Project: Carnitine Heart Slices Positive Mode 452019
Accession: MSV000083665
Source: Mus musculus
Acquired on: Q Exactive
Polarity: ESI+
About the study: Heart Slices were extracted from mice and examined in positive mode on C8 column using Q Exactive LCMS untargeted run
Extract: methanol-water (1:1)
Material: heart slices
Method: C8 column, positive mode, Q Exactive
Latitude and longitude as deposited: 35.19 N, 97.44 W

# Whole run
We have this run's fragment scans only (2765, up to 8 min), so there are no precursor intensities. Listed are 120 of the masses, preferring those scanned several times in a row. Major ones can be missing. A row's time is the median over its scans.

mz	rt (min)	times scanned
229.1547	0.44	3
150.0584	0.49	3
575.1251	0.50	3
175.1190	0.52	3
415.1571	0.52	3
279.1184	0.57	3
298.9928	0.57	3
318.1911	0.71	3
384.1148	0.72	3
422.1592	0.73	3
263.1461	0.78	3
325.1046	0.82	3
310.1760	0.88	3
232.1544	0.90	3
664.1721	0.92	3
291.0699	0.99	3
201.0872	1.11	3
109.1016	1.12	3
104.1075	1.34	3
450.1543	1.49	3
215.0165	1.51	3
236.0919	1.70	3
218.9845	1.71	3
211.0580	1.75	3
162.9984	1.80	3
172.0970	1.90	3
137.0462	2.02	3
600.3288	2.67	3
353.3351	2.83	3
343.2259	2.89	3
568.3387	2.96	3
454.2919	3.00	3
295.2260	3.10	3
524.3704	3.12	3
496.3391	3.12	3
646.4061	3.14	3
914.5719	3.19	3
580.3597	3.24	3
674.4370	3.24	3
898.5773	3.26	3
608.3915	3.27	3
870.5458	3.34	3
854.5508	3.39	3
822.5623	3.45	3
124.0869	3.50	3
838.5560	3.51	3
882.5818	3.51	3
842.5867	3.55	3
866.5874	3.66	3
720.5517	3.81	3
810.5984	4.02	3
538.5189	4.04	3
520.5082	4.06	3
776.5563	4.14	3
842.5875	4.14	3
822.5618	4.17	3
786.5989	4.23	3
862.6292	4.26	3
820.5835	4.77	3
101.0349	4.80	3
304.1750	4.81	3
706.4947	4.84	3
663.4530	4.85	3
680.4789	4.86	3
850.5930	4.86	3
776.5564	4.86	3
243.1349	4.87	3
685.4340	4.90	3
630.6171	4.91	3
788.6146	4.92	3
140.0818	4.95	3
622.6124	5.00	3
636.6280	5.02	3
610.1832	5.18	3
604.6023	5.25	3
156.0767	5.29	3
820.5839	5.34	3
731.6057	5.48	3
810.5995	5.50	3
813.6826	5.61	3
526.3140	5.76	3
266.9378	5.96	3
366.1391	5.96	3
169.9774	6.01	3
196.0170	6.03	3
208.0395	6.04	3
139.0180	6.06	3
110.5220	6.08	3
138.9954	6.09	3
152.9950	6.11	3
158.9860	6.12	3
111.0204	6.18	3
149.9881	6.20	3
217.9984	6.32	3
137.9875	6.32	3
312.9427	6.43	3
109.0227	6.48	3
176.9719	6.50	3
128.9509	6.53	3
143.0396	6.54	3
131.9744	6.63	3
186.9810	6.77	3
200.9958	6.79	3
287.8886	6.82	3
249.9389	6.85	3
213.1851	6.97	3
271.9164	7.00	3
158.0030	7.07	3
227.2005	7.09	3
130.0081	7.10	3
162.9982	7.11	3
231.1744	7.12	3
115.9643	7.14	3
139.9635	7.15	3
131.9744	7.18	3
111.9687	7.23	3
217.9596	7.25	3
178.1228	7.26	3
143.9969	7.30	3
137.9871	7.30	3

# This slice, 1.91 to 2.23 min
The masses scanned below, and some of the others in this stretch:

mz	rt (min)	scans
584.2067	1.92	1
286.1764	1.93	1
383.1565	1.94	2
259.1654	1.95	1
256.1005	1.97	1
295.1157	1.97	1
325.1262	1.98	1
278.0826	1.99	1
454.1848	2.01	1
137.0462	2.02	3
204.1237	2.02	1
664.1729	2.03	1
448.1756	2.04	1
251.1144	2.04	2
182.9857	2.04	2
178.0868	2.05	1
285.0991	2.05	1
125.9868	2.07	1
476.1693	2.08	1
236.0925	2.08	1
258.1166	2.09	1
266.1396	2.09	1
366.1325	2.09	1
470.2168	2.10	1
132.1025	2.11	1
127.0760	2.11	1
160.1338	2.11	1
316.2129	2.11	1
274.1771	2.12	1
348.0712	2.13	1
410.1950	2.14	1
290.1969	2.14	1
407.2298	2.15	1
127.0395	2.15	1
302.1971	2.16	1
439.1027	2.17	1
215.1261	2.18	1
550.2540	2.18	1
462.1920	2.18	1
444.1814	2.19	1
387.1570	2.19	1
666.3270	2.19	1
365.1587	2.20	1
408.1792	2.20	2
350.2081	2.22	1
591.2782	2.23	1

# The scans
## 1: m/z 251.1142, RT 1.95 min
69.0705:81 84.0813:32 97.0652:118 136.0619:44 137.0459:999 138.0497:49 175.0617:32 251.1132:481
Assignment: Ion formula probably C11H15N4O3+. A better scan would help confirm this.
Peaks: 69.0705 C5H9+ | 97.0652 C6H9O+ | 137.0459 C5H5N4O+ | 251.1132 precursor

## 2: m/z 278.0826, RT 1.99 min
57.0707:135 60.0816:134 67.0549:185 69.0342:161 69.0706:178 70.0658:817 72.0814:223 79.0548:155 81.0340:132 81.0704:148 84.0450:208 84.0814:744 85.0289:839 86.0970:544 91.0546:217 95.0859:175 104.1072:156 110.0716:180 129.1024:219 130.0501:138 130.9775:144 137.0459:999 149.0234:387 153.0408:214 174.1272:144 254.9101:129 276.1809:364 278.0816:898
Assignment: Small ions: 130.0501 C5H8NO3+, 110.0716 C5H8N3+, 104.1072 C5H14NO+, 95.0859 C7H11+, 91.0546 C7H7+, 86.0970 C5H12N+, 85.0289 C4H5O2+, 84.0814 C5H10N+, 84.0450 C4H6NO+, 81.0704 C6H9+, 81.0340 C5H5O+, 79.0548 C6H7+, 72.0814 C4H10N+, 70.0658 C4H8N+, 69.0706 C5H9+, 69.0342 C4H5O+, 67.0549 C5H7+, 60.0816 C3H10N+, 57.0707 C4H9+.

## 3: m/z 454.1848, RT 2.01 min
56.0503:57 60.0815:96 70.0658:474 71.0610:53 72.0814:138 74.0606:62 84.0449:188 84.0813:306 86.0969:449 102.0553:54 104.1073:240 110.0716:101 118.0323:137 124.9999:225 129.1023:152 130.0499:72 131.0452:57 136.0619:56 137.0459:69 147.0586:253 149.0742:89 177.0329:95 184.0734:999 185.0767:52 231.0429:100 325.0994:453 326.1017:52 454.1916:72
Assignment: Small ions: 130.0499 C5H8NO3+, 110.0716 C5H8N3+, 104.1073 C5H14NO+, 102.0553 C4H8NO2+, 86.0969 C5H12N+, 84.0813 C5H10N+, 84.0449 C4H6NO+, 74.0606 C3H8NO+, 72.0814 C4H10N+, 71.0610 C3H7N2+, 70.0658 C4H8N+, 60.0815 C3H10N+, 56.0503 C3H6N+.

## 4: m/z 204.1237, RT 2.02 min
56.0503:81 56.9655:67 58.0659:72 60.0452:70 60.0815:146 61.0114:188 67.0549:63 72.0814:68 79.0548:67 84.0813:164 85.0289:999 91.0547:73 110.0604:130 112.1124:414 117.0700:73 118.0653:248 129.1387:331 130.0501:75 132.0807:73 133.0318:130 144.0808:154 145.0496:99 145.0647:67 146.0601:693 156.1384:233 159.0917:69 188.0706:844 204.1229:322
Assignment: Ion formula C9H18NO4+; adduct and structure open.

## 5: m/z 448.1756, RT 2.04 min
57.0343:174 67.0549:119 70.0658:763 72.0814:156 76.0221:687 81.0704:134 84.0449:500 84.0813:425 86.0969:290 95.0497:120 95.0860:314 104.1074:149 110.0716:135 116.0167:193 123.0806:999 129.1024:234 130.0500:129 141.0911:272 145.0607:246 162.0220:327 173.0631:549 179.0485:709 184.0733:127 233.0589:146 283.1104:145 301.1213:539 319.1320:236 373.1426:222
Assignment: Ion formula probably C18H30N3O8S+.
Peaks: 57.0343 C3H5O+ | 67.0549 C5H7+ | 70.0658 C4H8N+ | 72.0814 C4H10N+ | 76.0221 C2H6NS+ | 81.0704 C6H9+ | 84.0449 C4H6NO+ | 84.0813 C5H10N+ | 86.0969 C5H12N+ | 95.0497 C6H7O+ | 95.0860 C7H11+ | 104.1074 C5H14NO+ | 110.0716 C5H8N3+ | 116.0167 C4H6NOS+ | 123.0806 C8H11O+ | 129.1024 C6H13N2O+ | 130.0500 C5H8NO3+ | 141.0911 C8H13O2+ | 145.0607 C5H9N2O3+ | 162.0220 C5H8NO3S+ | 173.0631 C8H13O2S+ | 179.0485 C5H11N2O3S+ | 301.1213 C13H21N2O4S+ | 319.1320 C13H23N2O5S+ | 373.1426 C16H25N2O6S+

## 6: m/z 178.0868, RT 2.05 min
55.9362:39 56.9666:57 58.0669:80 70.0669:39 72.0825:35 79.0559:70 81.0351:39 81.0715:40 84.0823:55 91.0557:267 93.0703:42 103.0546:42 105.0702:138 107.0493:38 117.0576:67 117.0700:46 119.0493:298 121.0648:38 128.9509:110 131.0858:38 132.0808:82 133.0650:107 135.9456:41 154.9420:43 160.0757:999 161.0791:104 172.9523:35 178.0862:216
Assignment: C10H12NO2+; most likely C10H11NO2 as [M+H]+. No structure assigned.
Peaks: 93.0703 C7H9+ | 103.0546 C8H7+ | 105.0702 C8H9+ | 117.0700 C9H9+ | 119.0493 C8H7O+ | 132.0808 C9H10N+ | 133.0650 C9H9O+ | 160.0757 C10H10NO+ | 178.0862 precursor

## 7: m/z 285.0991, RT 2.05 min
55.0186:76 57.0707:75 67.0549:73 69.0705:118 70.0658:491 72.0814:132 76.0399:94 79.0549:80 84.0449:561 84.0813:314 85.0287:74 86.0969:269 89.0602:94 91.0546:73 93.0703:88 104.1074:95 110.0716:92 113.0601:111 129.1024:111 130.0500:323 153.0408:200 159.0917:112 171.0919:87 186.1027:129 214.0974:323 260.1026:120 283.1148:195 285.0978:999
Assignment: Tentative formulas, best first: C12H18N2O4P+, score 0.13. Small ions: 171.0919 C11H11N2+, 159.0917 C10H11N2+, 130.0500 C5H8NO3+, 113.0601 C6H9O2+, 110.0716 C5H8N3+, 104.1074 C5H14NO+, 93.0703 C7H9+, 91.0546 C7H7+, 89.0602 C4H9O2+, 86.0969 C5H12N+, 85.0287 C4H5O2+, 84.0813 C5H10N+, 84.0449 C4H6NO+, 79.0549 C6H7+, 76.0399 C2H6NO2+, 72.0814 C4H10N+, 70.0658 C4H8N+, 69.0705 C5H9+, 67.0549 C5H7+, 57.0707 C4H9+, 55.0186 C3H3O+.

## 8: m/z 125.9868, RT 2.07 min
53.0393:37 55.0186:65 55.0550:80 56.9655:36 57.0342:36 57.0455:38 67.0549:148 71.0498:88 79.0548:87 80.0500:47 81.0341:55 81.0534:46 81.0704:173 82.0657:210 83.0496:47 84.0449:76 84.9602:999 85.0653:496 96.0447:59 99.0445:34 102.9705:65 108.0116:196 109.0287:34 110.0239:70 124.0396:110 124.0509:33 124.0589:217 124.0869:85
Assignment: Not annotated.

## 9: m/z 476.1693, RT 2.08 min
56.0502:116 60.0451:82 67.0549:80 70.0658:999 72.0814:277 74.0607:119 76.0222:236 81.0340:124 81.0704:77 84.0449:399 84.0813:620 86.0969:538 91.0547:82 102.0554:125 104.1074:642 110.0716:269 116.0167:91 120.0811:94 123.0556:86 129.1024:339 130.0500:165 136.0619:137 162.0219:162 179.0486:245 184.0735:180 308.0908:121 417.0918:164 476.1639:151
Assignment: Tentative formulas, best first: C19H30N3O9S+, score 0.13. Small ions: 130.0500 C5H8NO3+, 123.0556 C6H7N2O+, 120.0811 C8H10N+, 110.0716 C5H8N3+, 104.1074 C5H14NO+, 102.0554 C4H8NO2+, 91.0547 C7H7+, 86.0969 C5H12N+, 84.0813 C5H10N+, 84.0449 C4H6NO+, 81.0704 C6H9+, 81.0340 C5H5O+, 74.0607 C3H8NO+, 72.0814 C4H10N+, 70.0658 C4H8N+, 67.0549 C5H7+, 60.0451 C2H6NO+, 56.0502 C3H6N+.

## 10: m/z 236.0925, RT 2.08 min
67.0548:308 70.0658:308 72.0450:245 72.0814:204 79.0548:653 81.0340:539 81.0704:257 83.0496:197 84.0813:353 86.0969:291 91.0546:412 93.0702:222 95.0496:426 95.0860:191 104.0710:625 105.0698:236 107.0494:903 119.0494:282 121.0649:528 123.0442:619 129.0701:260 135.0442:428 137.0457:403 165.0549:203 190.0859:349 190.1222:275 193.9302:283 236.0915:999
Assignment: Tentative formulas, best first: C12H14NO4+, score 0.81. Top candidate: [M+H]+ of C12H13NO4. Under C12H14NO4+: assigned product ions: 190.0859 C11H12NO2+, 165.0549 C9H9O3+, 135.0442 C8H7O2+, 129.0701 C10H9+, 123.0442 C7H7O2+, 121.0649 C8H9O+, 119.0494 C8H7O+, 107.0494 C7H7O+, 105.0698 C8H9+, 104.0710 C4H10NO2+, 95.0860 C7H11+, 95.0496 C6H7O+, 93.0702 C7H9+, 91.0546 C7H7+, 84.0813 C5H10N+, 83.0496 C5H7O+, 81.0704 C6H9+, 81.0340 C5H5O+, 79.0548 C6H7+, 72.0814 C4H10N+, 72.0450 C3H6NO+, 70.0658 C4H8N+, 67.0548 C5H7+. Precursor loses C5H7NO3 to 107.0494.

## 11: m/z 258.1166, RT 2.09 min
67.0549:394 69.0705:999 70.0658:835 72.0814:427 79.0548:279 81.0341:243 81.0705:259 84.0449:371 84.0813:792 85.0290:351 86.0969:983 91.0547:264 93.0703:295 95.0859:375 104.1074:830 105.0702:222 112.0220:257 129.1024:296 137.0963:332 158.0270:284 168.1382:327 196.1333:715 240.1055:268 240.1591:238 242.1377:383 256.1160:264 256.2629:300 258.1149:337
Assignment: Tentative formulas, best first: C12H20NO3S+, score 0.55. Top candidate: [M+H]+ of C12H19NO3S. Under C12H20NO3S+: fragment formulas: 240.1055 C12H18NO2S+, 196.1333 C11H18NO2+, 168.1382 C10H18NO+, 158.0270 C6H8NO2S+, 137.0963 C9H13O+, 112.0220 C5H6NS+, 105.0702 C8H9+, 104.1074 C5H14NO+, 95.0859 C7H11+, 93.0703 C7H9+, 91.0547 C7H7+, 86.0969 C5H12N+, 85.0290 C4H5O2+, 84.0813 C5H10N+, 84.0449 C4H6NO+, 81.0705 C6H9+, 81.0341 C5H5O+, 79.0548 C6H7+, 72.0814 C4H10N+, 70.0658 C4H8N+, 69.0705 C5H9+, 67.0549 C5H7+.

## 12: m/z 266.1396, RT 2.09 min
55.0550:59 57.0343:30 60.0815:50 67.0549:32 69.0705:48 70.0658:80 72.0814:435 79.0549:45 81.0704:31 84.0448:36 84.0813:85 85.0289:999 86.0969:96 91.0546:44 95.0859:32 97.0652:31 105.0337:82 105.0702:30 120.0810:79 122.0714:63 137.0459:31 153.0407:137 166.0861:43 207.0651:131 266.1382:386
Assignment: Ion formula probably C14H20NO4+. The call may need more than this one scan.
Peaks: 55.0550 C4H7+ | 60.0815 C3H10N+ | 69.0705 C5H9+ | 70.0658 C4H8N+ | 72.0814 C4H10N+ | 79.0549 C6H7+ | 84.0813 C5H10N+ | 85.0289 C4H5O2+ | 86.0969 C5H12N+ | 91.0546 C7H7+ | 105.0337 C7H5O+ | 120.0810 C8H10N+ | 166.0861 C9H12NO2+ | 207.0651 C11H11O4+ | 266.1382 precursor

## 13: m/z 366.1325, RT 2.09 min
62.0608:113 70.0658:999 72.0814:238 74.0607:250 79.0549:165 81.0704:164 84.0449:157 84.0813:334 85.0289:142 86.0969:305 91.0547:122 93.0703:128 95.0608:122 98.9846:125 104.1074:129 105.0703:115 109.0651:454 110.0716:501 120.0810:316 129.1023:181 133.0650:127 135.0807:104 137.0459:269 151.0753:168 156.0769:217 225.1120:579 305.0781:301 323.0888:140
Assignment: Tentative formulas, best first: C13H24N3O7S+, score 0.15. Small ions: 156.0769 C6H10N3O2+, 120.0810 C8H10N+, 110.0716 C5H8N3+, 109.0651 C7H9O+, 105.0703 C8H9+, 104.1074 C5H14NO+, 95.0608 C5H7N2+, 93.0703 C7H9+, 91.0547 C7H7+, 86.0969 C5H12N+, 85.0289 C4H5O2+, 84.0813 C5H10N+, 84.0449 C4H6NO+, 81.0704 C6H9+, 79.0549 C6H7+, 74.0607 C3H8NO+, 72.0814 C4H10N+, 70.0658 C4H8N+, 62.0608 C2H8NO+.

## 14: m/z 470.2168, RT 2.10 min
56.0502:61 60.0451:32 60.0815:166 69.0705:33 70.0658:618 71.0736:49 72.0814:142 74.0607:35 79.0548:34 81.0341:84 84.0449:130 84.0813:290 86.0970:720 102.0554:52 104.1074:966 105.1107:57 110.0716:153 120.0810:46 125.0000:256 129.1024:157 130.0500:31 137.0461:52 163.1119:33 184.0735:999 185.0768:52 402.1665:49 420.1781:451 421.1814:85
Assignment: Ion formula probably C19H37NO10P+. A better scan would help confirm this.
Peaks: 56.0502 C3H6N+ | 60.0815 C3H10N+ | 70.0658 C4H8N+ | 72.0814 C4H10N+ | 81.0341 C5H5O+ | 84.0449 C4H6NO+ | 84.0813 C5H10N+ | 86.0970 C5H12N+ | 102.0554 C4H8NO2+ | 104.1074 C5H14NO+ | 120.0810 C8H10N+ | 125.0000 C2H6O4P+ | 420.1781 C18H31NO8P+

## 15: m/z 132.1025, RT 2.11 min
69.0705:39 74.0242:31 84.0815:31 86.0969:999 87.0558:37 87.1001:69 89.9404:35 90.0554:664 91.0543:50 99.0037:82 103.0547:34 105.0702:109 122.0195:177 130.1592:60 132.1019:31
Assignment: Tentatively Leucine, CC(C)CC(N)C(=O)O or a related isomer (C6H13NO2, [M+H]+). Likely class: Carboxylic acids and derivatives.
Peaks: 86.0969 C5H12N+ | 90.0554 C3H8NO2+ | 132.1019 precursor

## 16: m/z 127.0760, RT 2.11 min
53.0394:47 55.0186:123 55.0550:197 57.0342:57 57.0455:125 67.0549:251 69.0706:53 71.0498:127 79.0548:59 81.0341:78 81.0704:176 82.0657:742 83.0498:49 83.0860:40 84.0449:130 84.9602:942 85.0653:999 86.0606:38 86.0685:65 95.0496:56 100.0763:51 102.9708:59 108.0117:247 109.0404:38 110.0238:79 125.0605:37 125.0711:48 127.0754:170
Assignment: Ion formula probably C7H11O2+. This ion alone may not settle the call.

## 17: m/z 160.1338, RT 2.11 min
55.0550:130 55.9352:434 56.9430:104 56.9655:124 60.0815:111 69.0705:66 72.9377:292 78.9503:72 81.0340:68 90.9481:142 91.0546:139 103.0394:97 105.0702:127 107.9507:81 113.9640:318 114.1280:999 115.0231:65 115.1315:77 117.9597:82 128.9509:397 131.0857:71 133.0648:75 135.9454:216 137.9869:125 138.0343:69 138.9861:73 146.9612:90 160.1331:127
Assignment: Ion formula probably C8H18NO2+. Some main peaks are unassigned, so the spectrum may be mixed.

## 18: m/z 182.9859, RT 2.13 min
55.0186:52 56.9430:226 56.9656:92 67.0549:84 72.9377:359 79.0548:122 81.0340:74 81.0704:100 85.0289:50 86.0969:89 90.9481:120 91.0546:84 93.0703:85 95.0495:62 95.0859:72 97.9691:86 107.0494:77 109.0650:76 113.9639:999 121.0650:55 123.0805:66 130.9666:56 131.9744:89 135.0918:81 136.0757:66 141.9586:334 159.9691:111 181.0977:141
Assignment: Reads as iron adduct ion (FeC5H7N2O2+).

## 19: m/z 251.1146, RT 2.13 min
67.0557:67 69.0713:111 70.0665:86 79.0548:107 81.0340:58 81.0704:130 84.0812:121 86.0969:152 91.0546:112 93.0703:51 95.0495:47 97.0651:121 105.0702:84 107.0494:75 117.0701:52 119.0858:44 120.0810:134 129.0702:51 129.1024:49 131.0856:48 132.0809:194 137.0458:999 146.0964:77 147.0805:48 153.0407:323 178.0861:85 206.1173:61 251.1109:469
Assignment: Tentative formulas, best first: C11H15N4O3+, score 0.11. Small ions: 146.0964 C10H12N+, 132.0809 C9H10N+, 129.0702 C10H9+, 120.0810 C8H10N+, 117.0701 C9H9+, 107.0494 C7H7O+, 105.0702 C8H9+, 97.0651 C6H9O+, 93.0703 C7H9+, 91.0546 C7H7+, 86.0969 C5H12N+, 84.0812 C5H10N+, 81.0704 C6H9+, 81.0340 C5H5O+, 79.0548 C6H7+.

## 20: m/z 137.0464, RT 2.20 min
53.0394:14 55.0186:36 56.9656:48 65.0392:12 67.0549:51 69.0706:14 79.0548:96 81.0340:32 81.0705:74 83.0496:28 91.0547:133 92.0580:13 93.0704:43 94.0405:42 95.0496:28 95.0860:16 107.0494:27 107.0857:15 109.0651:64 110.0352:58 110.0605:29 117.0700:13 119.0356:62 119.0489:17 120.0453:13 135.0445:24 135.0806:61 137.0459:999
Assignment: Ion formula probably C5H5N4O+. A better scan would help confirm this.

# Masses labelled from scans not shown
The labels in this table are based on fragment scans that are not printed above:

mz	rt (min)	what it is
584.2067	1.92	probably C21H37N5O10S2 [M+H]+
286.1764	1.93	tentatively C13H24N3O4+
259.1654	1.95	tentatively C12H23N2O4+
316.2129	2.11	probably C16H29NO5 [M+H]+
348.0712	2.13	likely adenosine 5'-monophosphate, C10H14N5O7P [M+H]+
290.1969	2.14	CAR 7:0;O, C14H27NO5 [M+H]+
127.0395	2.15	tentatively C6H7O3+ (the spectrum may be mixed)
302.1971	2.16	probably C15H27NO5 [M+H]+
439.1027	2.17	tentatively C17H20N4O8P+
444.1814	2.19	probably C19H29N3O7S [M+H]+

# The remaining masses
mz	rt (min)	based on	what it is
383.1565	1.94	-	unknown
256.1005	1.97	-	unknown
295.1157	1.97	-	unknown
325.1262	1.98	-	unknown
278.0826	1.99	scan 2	unknown
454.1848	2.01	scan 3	unknown
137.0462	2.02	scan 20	tentatively C5H5N4O+
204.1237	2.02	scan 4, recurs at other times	probably C9H18NO4+ (perhaps background, or a peak's tail)
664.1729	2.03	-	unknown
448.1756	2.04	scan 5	tentatively C18H30N3O8S+
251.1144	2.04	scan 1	tentatively C11H15N4O3+
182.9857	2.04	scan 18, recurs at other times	probably an iron adduct ion (perhaps background, or a peak's tail)
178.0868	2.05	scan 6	probably C10H11NO2 [M+H]+
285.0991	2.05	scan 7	unknown
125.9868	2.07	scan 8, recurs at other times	unknown (perhaps background, or a peak's tail)
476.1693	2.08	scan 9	unknown
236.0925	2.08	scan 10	unknown
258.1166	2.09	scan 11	unknown
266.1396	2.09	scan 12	tentatively C14H20NO4+
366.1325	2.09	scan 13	unknown
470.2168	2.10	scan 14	tentatively C19H37NO10P+
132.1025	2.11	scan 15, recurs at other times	tentatively Leucine or an isomer, C6H13NO2 [M+H]+ (perhaps background, or a peak's tail)
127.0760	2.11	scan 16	tentatively C7H11O2+
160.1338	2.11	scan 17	tentatively C8H18NO2+ (the spectrum may be mixed)
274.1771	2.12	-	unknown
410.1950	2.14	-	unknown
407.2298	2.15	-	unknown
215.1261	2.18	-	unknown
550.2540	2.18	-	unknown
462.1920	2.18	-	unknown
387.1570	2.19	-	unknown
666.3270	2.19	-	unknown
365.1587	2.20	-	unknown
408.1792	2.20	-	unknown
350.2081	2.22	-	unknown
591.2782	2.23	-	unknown